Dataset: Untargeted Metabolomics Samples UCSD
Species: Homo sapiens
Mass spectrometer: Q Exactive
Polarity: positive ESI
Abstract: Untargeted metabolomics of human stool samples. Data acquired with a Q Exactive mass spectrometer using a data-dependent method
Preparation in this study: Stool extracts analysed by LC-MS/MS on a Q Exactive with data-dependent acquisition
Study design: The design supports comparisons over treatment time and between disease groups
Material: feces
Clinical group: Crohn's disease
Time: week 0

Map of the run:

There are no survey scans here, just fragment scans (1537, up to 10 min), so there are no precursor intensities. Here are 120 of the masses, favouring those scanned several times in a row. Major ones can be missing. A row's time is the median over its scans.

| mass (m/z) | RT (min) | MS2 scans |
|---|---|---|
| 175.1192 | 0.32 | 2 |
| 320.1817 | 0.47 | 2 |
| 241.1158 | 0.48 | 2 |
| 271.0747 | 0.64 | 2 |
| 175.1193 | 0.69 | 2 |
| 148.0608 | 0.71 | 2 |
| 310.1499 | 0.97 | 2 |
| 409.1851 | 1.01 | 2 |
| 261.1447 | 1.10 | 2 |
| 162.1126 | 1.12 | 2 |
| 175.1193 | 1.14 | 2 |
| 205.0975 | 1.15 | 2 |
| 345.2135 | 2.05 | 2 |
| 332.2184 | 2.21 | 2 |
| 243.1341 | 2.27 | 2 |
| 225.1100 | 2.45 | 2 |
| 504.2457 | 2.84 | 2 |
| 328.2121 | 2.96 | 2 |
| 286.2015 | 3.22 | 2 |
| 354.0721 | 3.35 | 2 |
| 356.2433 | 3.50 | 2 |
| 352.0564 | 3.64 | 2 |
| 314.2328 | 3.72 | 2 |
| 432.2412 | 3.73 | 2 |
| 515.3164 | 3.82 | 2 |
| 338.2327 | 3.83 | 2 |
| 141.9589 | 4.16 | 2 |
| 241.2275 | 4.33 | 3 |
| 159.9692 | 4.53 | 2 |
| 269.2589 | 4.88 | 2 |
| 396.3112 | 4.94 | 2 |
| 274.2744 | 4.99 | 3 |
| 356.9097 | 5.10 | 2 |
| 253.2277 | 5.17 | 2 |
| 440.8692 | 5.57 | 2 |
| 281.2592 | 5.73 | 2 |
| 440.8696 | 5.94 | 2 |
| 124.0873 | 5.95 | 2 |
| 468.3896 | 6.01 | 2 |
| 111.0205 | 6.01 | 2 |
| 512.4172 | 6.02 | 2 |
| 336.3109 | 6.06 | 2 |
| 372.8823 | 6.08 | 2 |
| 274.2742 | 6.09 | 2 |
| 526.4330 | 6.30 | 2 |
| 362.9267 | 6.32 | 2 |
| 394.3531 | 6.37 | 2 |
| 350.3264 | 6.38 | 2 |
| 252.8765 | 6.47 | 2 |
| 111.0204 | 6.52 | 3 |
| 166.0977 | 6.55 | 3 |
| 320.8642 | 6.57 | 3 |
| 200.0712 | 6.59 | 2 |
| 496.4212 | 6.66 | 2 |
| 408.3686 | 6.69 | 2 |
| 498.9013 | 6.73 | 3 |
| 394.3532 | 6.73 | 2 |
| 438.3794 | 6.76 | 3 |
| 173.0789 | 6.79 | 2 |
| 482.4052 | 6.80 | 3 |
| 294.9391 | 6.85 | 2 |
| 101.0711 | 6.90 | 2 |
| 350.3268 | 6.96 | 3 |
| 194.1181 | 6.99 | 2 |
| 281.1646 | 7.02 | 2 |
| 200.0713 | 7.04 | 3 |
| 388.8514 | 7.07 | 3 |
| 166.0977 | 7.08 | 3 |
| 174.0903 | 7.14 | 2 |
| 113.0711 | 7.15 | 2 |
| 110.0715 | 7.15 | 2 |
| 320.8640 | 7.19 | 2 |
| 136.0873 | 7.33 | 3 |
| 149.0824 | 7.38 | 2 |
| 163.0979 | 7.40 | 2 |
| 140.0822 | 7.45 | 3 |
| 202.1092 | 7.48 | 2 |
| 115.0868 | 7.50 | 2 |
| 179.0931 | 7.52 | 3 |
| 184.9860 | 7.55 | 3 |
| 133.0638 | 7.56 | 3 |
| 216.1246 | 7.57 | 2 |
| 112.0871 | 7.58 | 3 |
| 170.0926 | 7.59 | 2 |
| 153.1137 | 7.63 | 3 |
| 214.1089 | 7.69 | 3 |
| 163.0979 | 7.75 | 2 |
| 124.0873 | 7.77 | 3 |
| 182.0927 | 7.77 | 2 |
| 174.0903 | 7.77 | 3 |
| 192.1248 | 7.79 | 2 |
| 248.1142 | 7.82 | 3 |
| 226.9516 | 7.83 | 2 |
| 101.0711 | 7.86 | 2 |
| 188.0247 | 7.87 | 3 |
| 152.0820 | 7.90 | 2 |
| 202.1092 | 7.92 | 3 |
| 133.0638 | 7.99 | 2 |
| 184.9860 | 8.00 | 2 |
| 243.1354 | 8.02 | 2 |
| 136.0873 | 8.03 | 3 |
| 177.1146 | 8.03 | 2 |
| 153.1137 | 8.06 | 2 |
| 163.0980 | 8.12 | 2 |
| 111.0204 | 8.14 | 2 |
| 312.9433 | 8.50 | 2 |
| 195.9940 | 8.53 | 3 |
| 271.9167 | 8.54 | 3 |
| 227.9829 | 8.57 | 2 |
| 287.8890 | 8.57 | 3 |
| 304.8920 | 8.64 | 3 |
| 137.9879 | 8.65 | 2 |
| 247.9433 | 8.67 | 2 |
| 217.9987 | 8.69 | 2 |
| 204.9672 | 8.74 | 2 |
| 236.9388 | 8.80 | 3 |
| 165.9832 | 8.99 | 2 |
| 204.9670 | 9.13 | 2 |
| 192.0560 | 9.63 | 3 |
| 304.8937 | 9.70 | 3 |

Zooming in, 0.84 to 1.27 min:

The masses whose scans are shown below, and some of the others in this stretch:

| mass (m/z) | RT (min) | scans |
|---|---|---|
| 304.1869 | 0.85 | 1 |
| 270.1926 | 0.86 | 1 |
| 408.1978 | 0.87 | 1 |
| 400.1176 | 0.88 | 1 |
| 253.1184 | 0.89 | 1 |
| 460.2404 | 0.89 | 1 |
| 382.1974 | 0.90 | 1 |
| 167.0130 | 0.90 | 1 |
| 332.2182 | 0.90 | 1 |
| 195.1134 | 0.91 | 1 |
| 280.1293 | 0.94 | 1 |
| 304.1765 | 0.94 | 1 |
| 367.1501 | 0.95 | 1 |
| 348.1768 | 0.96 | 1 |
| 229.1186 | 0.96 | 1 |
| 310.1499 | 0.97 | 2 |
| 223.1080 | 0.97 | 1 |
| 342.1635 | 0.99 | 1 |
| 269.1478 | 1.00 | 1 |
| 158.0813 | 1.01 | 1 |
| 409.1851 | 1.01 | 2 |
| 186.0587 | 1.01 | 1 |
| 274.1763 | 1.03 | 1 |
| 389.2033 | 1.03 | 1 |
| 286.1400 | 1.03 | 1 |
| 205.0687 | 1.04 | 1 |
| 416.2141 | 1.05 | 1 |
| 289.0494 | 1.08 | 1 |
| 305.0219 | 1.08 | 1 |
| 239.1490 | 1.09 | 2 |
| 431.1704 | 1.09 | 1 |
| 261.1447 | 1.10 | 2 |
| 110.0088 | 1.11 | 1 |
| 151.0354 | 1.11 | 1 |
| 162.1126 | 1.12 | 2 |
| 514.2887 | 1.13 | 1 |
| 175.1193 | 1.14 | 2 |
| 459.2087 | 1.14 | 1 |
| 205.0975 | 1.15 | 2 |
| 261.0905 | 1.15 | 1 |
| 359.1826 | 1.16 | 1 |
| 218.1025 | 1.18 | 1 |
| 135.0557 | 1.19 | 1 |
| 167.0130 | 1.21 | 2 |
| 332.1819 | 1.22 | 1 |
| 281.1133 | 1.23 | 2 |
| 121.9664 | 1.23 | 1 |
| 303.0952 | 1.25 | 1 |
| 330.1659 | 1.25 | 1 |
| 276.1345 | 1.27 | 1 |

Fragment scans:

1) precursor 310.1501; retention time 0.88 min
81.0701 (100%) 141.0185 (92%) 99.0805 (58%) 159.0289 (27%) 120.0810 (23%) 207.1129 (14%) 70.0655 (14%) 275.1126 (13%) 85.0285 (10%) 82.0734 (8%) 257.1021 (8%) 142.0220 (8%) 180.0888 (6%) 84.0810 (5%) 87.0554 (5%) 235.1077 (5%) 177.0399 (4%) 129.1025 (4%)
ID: The ion is C12H24NO8+.
Peak formulas, by exact mass: m/z 275.1126 C12H19O7+ (loss of H2O + NH3); m/z 257.1021 C12H17O6+ (loss of 2 H2O + NH3); m/z 177.0399 C6H9O6+ (loss of C6H15NO2); m/z 159.0289 C6H7O5+; m/z 141.0185 C6H5O4+; m/z 99.0805 C6H11O+; m/z 85.0285 C4H5O2+; m/z 81.0701 C6H9+

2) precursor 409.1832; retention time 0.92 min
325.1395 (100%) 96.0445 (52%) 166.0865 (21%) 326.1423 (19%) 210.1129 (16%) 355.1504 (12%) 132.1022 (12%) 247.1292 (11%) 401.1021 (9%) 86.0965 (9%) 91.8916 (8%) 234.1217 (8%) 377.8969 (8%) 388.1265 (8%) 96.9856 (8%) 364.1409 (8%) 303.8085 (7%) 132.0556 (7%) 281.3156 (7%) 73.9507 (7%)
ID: Losses from the precursor: C6H10O5 to 247.1292. Low-mass fragments fit 166.0865 C9H12NO2+, 132.1022 C6H14NO2+, 132.0556 C7H6N3+, 96.0445 C5H6NO+, 86.0965 C5H12N+.

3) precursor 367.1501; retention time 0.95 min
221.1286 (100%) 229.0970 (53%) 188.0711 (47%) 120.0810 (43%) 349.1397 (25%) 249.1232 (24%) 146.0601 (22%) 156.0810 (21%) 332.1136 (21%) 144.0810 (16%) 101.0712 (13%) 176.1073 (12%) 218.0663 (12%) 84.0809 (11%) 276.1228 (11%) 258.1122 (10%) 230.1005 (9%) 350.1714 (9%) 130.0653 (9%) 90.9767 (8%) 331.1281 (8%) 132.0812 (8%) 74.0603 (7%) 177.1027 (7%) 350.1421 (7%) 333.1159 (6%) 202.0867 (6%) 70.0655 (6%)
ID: C17H23N2O7+; most likely C17H22N2O7 as [M+H]+. No structure assigned.
Candidates for C17H22N2O7 [M+H]+, with the chance of each: 1-beta-D-Glucopyranosyl-L-tryptophan, NC(Cc1cn(C2OC(CO)C(O)C(O)C2O)c2ccccc12)C(=O)O (0.09); Tryptophan 2-C-mannoside, NC(Cc1c(C2OC(CO)C(O)C(O)C2O)[nH]c2ccccc12)C(=O)O (0.06); not listed (0.85)
Peak formulas, by exact mass: m/z 349.1397 C17H21N2O6+ (loss of H2O); m/z 332.1136 C17H18NO6+ (loss of H2O + NH3); m/z 276.1228 C15H18NO4+ (loss of C2H5NO3); m/z 258.1122 C15H16NO3+ (loss of C2H7NO4); m/z 249.1232 C13H17N2O3+ (loss of C4H6O4); m/z 229.0970 C13H13N2O2+ (loss of C4H10O5); m/z 221.1286 C12H17N2O2+ (loss of C5H6O5); m/z 218.0663 C8H12NO6+ (loss of C9H11NO); m/z 202.0867 C12H12NO2+ (loss of C5H11NO5); m/z 188.0711 C11H10NO2+ (loss of C6H13NO5); m/z 177.1027 C10H13N2O+ (loss of C7H10O6); m/z 176.1073 C11H14NO+ (loss of C6H9NO6); m/z 156.0810 C11H10N+; m/z 146.0601 C9H8NO+; m/z 144.0810 C10H10N+; m/z 132.0812 C9H10N+; m/z 130.0653 C9H8N+; m/z 120.0810 C8H10N+; m/z 101.0712 C4H9N2O+; m/z 84.0809 C5H10N+; m/z 74.0603 C3H8NO+; m/z 70.0655 C4H8N+

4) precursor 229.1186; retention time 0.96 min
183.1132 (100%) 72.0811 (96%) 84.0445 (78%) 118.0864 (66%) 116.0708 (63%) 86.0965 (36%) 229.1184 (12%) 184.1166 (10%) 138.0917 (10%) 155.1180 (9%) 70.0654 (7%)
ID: The ion is C10H17N2O4+. Likely class: Carboxylic acids and derivatives.
Peak formulas, by exact mass: m/z 229.1184 C10H17N2O4+ precursor; m/z 183.1132 C9H15N2O2+ (loss of CH2O2); m/z 155.1180 C8H15N2O+ (loss of C2H2O3); m/z 138.0917 C8H12NO+ (loss of C2H5NO3); m/z 118.0864 C5H12NO2+ (loss of C5H5NO2); m/z 116.0708 C5H10NO2+ (loss of C5H7NO2); m/z 86.0965 C5H12N+ (loss of C5H5NO4); m/z 84.0445 C4H6NO+ (loss of C6H11NO3); m/z 72.0811 C4H10N+ (loss of C6H7NO4); m/z 70.0654 C4H8N+ (loss of C6H9NO4)

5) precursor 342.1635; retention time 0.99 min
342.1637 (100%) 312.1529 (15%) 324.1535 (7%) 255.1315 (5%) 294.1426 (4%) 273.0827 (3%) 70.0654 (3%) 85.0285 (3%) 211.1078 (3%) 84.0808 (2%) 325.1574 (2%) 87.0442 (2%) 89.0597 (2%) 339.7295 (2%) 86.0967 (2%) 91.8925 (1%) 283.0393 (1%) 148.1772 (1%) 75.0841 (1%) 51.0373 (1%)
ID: C13H25N3NaO6+; most likely C13H25N3O6 as [M+Na]+. No structure assigned.
Peak formulas, by exact mass: m/z 342.1637 C13H25N3NaO6+ precursor; m/z 324.1535 C13H23N3NaO5+ (loss of H2O); m/z 312.1529 C12H23N3NaO5+ (loss of CH2O); m/z 294.1426 C12H21N3NaO4+ (loss of CH4O2); m/z 255.1315 C10H20N2NaO4+ (loss of C3H5NO2); m/z 211.1078 C10H15N2O3+; m/z 89.0597 C4H9O2+; m/z 87.0442 C4H7O2+; m/z 86.0967 C5H12N+; m/z 85.0285 C4H5O2+; m/z 84.0808 C5H10N+; m/z 70.0654 C4H8N+

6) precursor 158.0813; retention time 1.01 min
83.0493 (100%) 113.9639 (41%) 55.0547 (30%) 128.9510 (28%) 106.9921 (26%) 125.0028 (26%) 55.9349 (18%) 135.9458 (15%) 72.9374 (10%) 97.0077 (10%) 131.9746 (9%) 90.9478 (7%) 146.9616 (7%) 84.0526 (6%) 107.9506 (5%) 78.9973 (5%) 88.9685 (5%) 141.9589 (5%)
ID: The ion is C7H12NO3+. Some main peaks are unassigned, so the spectrum may be mixed.

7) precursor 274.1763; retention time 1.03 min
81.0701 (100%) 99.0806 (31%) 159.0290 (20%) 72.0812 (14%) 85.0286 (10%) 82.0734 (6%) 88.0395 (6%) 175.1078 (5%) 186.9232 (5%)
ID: C12H24N3O4+; most likely C12H23N3O4 as [M+H]+. No structure assigned.
Candidates for C12H23N3O4 [M+H]+, with the chance of each: Val-Gly-Val, CC(C)C(N)C(=O)NCC(=O)NC(C(=O)O)C(C)C (0.19); not listed (0.81)
Peak formulas, by exact mass: m/z 175.1078 C7H15N2O3+ (loss of C5H9NO); m/z 99.0806 C6H11O+ (loss of C6H13N3O3); m/z 88.0395 C3H6NO2+ (loss of C9H18N2O2); m/z 85.0286 C4H5O2+ (loss of C8H19N3O2); m/z 81.0701 C6H9+ (loss of C6H15N3O4); m/z 72.0812 C4H10N+

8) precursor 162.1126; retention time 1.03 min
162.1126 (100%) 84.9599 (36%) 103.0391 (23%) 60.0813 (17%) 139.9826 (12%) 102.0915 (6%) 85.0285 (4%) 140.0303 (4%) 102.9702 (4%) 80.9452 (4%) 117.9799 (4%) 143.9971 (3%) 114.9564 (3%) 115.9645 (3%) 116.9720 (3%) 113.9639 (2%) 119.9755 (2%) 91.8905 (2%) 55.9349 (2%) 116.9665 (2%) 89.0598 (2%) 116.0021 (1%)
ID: The ion is C7H16NO3+.

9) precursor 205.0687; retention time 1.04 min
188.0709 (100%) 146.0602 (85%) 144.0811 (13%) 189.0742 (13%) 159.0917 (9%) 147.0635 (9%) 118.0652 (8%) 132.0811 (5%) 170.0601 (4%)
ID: Tentative composition C6H14NaO6+. Some main peaks are unassigned, so the spectrum may be mixed.

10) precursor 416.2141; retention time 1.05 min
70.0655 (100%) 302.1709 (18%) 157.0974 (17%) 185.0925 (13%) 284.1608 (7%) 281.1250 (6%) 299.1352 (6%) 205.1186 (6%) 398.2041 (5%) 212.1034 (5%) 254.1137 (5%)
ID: C17H30N5O7+; most likely C17H29N5O7 as [M+H]+. No structure assigned.
Peak formulas, by exact mass: m/z 398.2041 C17H28N5O6+ (loss of H2O); m/z 302.1709 C13H24N3O5+ (loss of C4H6N2O2); m/z 299.1352 C12H19N4O5+ (loss of C5H11NO2); m/z 284.1608 C13H22N3O4+ (loss of C4H8N2O3); m/z 281.1250 C12H17N4O4+ (loss of C5H13NO3); m/z 254.1137 C11H16N3O4+ (loss of C6H14N2O3); m/z 212.1034 C9H14N3O3+; m/z 205.1186 C8H17N2O4+; m/z 185.0925 C8H13N2O3+; m/z 157.0974 C7H13N2O2+; m/z 70.0655 C4H8N+

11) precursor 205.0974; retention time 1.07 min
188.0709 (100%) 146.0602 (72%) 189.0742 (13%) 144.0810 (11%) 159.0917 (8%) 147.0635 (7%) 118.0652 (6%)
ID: C11H12N2O2, seen as [M+H]+. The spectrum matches Tryptophan, NC(Cc1c[nH]c2ccccc12)C(=O)O (MSI level 2). The isomer O=C(O)CNCc1c[nH]c2ccccc12 fits about as well.
Peak formulas, by exact mass: m/z 188.0709 C11H10NO2+ (loss of NH3); m/z 159.0917 C10H11N2+ (loss of CH2O2); m/z 146.0602 C9H8NO+ (loss of C2H5NO); m/z 144.0810 C10H10N+ (loss of CH3NO2); m/z 118.0652 C8H8N+ (loss of C3H5NO2)

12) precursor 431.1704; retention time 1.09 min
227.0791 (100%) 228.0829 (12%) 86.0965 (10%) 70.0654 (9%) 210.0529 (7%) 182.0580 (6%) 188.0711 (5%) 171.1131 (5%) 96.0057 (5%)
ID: Comes out with scan 11, and together they fit one molecule, C11H12N2O2, as [M+H]+ there and [2M+Na]+ here. The ion is then C22H24N4NaO4+.
Peak formulas, by exact mass: m/z 227.0791 C11H12N2NaO2+; m/z 210.0529 C11H9NNaO2+; m/z 188.0711 C11H10NO2+; m/z 182.0580 C10H9NNaO+; m/z 171.1131 C8H15N2O2+; m/z 96.0057 C2H3NNaO2+; m/z 86.0965 C5H12N+; m/z 70.0654 C4H8N+

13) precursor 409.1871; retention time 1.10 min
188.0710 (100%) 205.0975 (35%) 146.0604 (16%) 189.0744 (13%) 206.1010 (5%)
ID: The ion is C22H25N4O4+.
Peak formulas, by exact mass: m/z 205.0975 C11H13N2O2+; m/z 188.0710 C11H10NO2+; m/z 146.0604 C9H8NO+

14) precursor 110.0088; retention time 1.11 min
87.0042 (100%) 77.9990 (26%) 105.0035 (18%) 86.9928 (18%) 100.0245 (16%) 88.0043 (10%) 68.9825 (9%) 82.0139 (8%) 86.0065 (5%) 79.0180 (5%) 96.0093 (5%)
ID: Probably not a sample metabolite as such: magnesium adduct ion, MgC3H4NO2+.

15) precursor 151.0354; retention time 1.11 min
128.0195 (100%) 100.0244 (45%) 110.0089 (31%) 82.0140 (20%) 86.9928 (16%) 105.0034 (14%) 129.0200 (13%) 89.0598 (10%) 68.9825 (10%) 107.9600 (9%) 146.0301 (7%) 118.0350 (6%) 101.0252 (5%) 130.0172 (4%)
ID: Probably not a sample metabolite as such: magnesium adduct ion, MgC5H7N2O2+.

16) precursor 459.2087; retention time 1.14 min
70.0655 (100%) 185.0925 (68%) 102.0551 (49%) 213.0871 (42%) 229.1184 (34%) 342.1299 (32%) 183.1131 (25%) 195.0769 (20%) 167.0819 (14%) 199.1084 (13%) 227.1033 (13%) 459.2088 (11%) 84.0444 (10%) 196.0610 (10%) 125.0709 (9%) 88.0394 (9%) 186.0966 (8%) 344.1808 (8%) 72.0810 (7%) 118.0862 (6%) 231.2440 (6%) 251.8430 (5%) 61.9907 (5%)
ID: C19H31N4O9+; most likely C19H30N4O9 as [M+H]+. No structure assigned. Likely class: Polypeptides.
Candidates for C19H30N4O9 [M+H]+, with the chance of each: CC(C)C(NC(=O)C(CCC(=O)O)NC(=O)C1CCCN1C(=O)C(N)CC(=O)O)C(=O)O (in silico) (0.15); not listed (0.85)
Peak formulas, by exact mass: m/z 459.2088 C19H31N4O9+ precursor; m/z 342.1299 C14H20N3O7+ (loss of C5H11NO2); m/z 229.1184 C10H17N2O4+; m/z 227.1033 C10H15N2O4+; m/z 213.0871 C9H13N2O4+; m/z 199.1084 C9H15N2O3+; m/z 196.0610 C9H10NO4+; m/z 195.0769 C9H11N2O3+; m/z 185.0925 C8H13N2O3+; m/z 183.1131 C9H15N2O2+; m/z 167.0819 C8H11N2O2+; m/z 125.0709 C6H9N2O+; m/z 118.0862 C5H12NO2+; m/z 102.0551 C4H8NO2+; m/z 88.0394 C3H6NO2+; m/z 84.0444 C4H6NO+; m/z 72.0810 C4H10N+; m/z 70.0655 C4H8N+

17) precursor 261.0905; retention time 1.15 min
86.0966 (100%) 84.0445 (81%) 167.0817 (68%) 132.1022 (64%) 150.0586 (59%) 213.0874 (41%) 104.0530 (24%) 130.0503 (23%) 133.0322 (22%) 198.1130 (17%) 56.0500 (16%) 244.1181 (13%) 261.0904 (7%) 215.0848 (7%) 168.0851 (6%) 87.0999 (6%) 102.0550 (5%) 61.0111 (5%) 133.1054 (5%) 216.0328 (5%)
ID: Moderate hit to PyroGlu-Met, CSCCC(NC(=O)C1CCC(=O)N1)C(=O)O; C10H16N2O4S as [M+H]+. The formula is firmer than the structure.
Peak formulas, by exact mass: m/z 261.0904 C10H17N2O4S+ precursor; m/z 215.0848 C9H15N2O2S+ (loss of CH2O2); m/z 213.0874 C9H13N2O4+ (loss of CH4S); m/z 198.1130 C10H16NO3+ (loss of HNOS); m/z 167.0817 C8H11N2O2+ (loss of C2H6O2S); m/z 150.0586 C5H12NO2S+ (loss of C5H5NO2); m/z 133.0322 C5H9O2S+ (loss of C5H8N2O2); m/z 132.1022 C6H14NO2+ (loss of C4H3NO2S); m/z 130.0503 C5H8NO3+ (loss of C5H9NOS); m/z 104.0530 C4H10NS+ (loss of C6H7NO4); m/z 102.0550 C4H8NO2+ (loss of C6H9NO2S); m/z 86.0966 C5H12N+ (loss of C5H5NO4S); m/z 84.0445 C4H6NO+ (loss of C6H11NO3S)

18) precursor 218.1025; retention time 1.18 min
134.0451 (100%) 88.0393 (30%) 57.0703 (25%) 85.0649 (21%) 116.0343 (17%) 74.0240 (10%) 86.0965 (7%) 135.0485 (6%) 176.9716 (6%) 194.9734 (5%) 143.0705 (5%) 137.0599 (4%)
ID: C9H16NO5+; most likely C9H15NO5 as [M+H]+. No structure assigned. Likely class: Carboxylic acids and derivatives.
Candidates for C9H15NO5 [M+H]+, with the chance of each: 2-(pentanoylamino)butanedioic acid, CCCCC(=O)NC(CC(=O)O)C(=O)O (in silico) (0.23); not listed (0.77)
Peak formulas, by exact mass: m/z 143.0705 C7H11O3+ (loss of C2H5NO2); m/z 137.0599 C8H9O2+; m/z 134.0451 C4H8NO4+ (loss of C5H8O); m/z 116.0343 C4H6NO3+ (loss of C5H10O2); m/z 88.0393 C3H6NO2+ (loss of C6H10O3); m/z 86.0965 C5H12N+ (loss of C4H4O5); m/z 85.0649 C5H9O+ (loss of C4H7NO4); m/z 74.0240 C2H4NO2+ (loss of C7H12O3); m/z 57.0703 C4H9+ (loss of C5H7NO5)

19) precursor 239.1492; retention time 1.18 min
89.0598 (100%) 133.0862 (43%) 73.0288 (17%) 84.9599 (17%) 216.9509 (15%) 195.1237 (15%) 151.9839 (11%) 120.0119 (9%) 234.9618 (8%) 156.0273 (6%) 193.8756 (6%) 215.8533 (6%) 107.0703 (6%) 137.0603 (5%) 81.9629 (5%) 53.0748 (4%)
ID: Tentatively pentaethylene glycol, OCCOCCOCCOCCOCCO (C10H22O6, [M+H]+).
Candidates for C10H22O6 [M+H]+, with the chance of each: pentaethylene glycol, OCCOCCOCCOCCOCCO (0.54); not listed (0.46)
Peak formulas, by exact mass: m/z 195.1237 C8H19O5+ (loss of C2H4O); m/z 137.0603 C8H9O2+; m/z 133.0862 C6H13O3+ (loss of C4H10O3); m/z 107.0703 C4H11O3+ (loss of C6H12O3); m/z 89.0598 C4H9O2+ (loss of C6H14O4); m/z 73.0288 C3H5O2+

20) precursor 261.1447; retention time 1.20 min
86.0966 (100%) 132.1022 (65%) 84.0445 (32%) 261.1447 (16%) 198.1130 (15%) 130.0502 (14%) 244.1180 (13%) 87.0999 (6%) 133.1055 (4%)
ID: Putatively gamma-Glutamylleucine (C11H20N2O5, [M+H]+): CC(C)CC(NC(=O)CCC(N)C(=O)O)C(=O)O No standard was run, so an isomer is possible.
Peak formulas, by exact mass: m/z 261.1447 C11H21N2O5+ precursor; m/z 244.1180 C11H18NO5+ (loss of NH3); m/z 198.1130 C10H16NO3+ (loss of CH5NO2); m/z 132.1022 C6H14NO2+ (loss of C5H7NO3); m/z 130.0502 C5H8NO3+ (loss of C6H13NO2); m/z 86.0966 C5H12N+ (loss of C6H9NO5); m/z 84.0445 C4H6NO+ (loss of C7H15NO4)

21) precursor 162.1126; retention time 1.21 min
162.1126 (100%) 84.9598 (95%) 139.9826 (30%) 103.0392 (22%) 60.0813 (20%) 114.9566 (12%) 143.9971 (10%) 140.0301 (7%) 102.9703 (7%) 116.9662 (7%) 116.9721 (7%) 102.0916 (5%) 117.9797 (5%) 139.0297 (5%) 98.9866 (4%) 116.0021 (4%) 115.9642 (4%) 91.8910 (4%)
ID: The ion is C7H16NO3+. Some main peaks are unassigned, so the spectrum may be mixed.

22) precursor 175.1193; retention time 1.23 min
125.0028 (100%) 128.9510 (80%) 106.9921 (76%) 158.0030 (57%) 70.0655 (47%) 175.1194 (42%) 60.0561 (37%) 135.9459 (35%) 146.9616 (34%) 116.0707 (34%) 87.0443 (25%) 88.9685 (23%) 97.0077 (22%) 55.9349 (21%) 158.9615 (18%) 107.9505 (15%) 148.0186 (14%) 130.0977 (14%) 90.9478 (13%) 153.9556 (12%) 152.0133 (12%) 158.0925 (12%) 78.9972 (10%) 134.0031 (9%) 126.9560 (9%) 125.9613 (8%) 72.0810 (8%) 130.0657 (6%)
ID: C6H15N4O2+; most likely C6H14N4O2 as [M+H]+. No structure assigned. Some main peaks are unassigned, so the spectrum may be mixed.

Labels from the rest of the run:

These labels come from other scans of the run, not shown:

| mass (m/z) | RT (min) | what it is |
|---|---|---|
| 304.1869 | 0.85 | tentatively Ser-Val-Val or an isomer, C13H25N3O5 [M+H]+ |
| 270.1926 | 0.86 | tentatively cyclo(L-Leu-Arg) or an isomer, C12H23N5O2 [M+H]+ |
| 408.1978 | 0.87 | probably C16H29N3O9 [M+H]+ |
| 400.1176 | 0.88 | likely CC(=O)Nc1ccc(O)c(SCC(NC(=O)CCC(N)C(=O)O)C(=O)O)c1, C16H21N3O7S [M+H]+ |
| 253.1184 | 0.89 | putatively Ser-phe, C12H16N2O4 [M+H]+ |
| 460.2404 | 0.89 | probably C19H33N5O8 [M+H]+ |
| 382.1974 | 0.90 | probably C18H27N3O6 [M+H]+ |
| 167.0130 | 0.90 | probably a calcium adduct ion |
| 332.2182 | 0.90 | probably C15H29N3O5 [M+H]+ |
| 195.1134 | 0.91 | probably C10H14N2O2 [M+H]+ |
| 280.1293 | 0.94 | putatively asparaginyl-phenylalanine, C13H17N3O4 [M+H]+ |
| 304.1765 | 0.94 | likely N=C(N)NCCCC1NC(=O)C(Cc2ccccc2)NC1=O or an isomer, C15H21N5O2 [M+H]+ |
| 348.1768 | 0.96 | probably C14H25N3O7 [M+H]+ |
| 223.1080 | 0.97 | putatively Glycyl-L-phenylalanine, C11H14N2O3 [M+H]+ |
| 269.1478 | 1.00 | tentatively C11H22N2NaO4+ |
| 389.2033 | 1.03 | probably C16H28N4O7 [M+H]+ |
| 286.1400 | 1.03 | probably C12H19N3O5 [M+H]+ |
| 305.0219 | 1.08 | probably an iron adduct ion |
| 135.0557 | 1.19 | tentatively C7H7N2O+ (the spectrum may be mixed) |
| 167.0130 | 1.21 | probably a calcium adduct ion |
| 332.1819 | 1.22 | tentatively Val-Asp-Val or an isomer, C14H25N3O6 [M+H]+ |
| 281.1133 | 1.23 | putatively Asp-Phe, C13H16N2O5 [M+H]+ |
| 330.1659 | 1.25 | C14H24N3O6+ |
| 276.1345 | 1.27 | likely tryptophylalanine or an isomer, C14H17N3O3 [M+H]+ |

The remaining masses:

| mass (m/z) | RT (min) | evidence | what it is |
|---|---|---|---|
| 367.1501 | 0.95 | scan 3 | probably C17H22N2O7 [M+H]+ |
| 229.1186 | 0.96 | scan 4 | C10H17N2O4+ |
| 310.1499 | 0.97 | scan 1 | C12H24NO8+ |
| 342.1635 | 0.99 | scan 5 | probably C13H25N3O6 [M+Na]+ |
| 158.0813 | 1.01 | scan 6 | probably C7H12NO3+ (the spectrum may be mixed) |
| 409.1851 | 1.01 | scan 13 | C22H25N4O4+ |
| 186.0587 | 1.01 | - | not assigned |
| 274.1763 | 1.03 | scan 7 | probably C12H23N3O4 [M+H]+ |
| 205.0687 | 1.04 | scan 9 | tentatively C6H14NaO6+ (the spectrum may be mixed) |
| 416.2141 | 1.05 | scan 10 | probably C17H29N5O7 [M+H]+ |
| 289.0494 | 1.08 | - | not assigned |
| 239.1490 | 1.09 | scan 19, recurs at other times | tentatively pentaethylene glycol, C10H22O6 [M+H]+, usually a lab contaminant (perhaps background, or a peak's tail) |
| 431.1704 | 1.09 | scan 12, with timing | probably [2M+Na]+ of the molecule that gives 205.0975 (putatively Tryptophan or an isomer) |
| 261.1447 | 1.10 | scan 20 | putatively gamma-Glutamylleucine or an isomer, C11H20N2O5 [M+H]+ |
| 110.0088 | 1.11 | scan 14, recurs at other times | probably a magnesium adduct ion (perhaps background, or a peak's tail) |
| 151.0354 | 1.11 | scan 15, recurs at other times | probably a magnesium adduct ion (perhaps background, or a peak's tail) |
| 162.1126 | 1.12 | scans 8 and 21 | probably C7H16NO3+ |
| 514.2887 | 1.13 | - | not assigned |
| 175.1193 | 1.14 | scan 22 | probably C6H14N4O2 [M+H]+ (the spectrum may be mixed) |
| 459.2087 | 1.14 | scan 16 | probably C19H30N4O9 [M+H]+ |
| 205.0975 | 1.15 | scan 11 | putatively Tryptophan or an isomer, C11H12N2O2 [M+H]+ |
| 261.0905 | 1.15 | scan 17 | tentatively PyroGlu-Met or an isomer, C10H16N2O4S [M+H]+ |
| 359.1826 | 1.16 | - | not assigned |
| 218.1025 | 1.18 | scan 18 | probably C9H15NO5 [M+H]+ |
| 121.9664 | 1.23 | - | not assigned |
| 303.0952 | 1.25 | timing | probably [M+Na]+ of the molecule that gives 281.1133 (putatively Asp-Phe) |

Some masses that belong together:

- At 1.15 min, 2 masses probably come from one molecule, putatively Tryptophan or an isomer (C11H12N2O2): 205.0975 [M+H]+ and 431.1704 [2M+Na]+.
- At 1.23 min, 2 masses probably come from one molecule, putatively Asp-Phe (C13H16N2O5): 281.1133 [M+H]+ and 303.0952 [M+Na]+.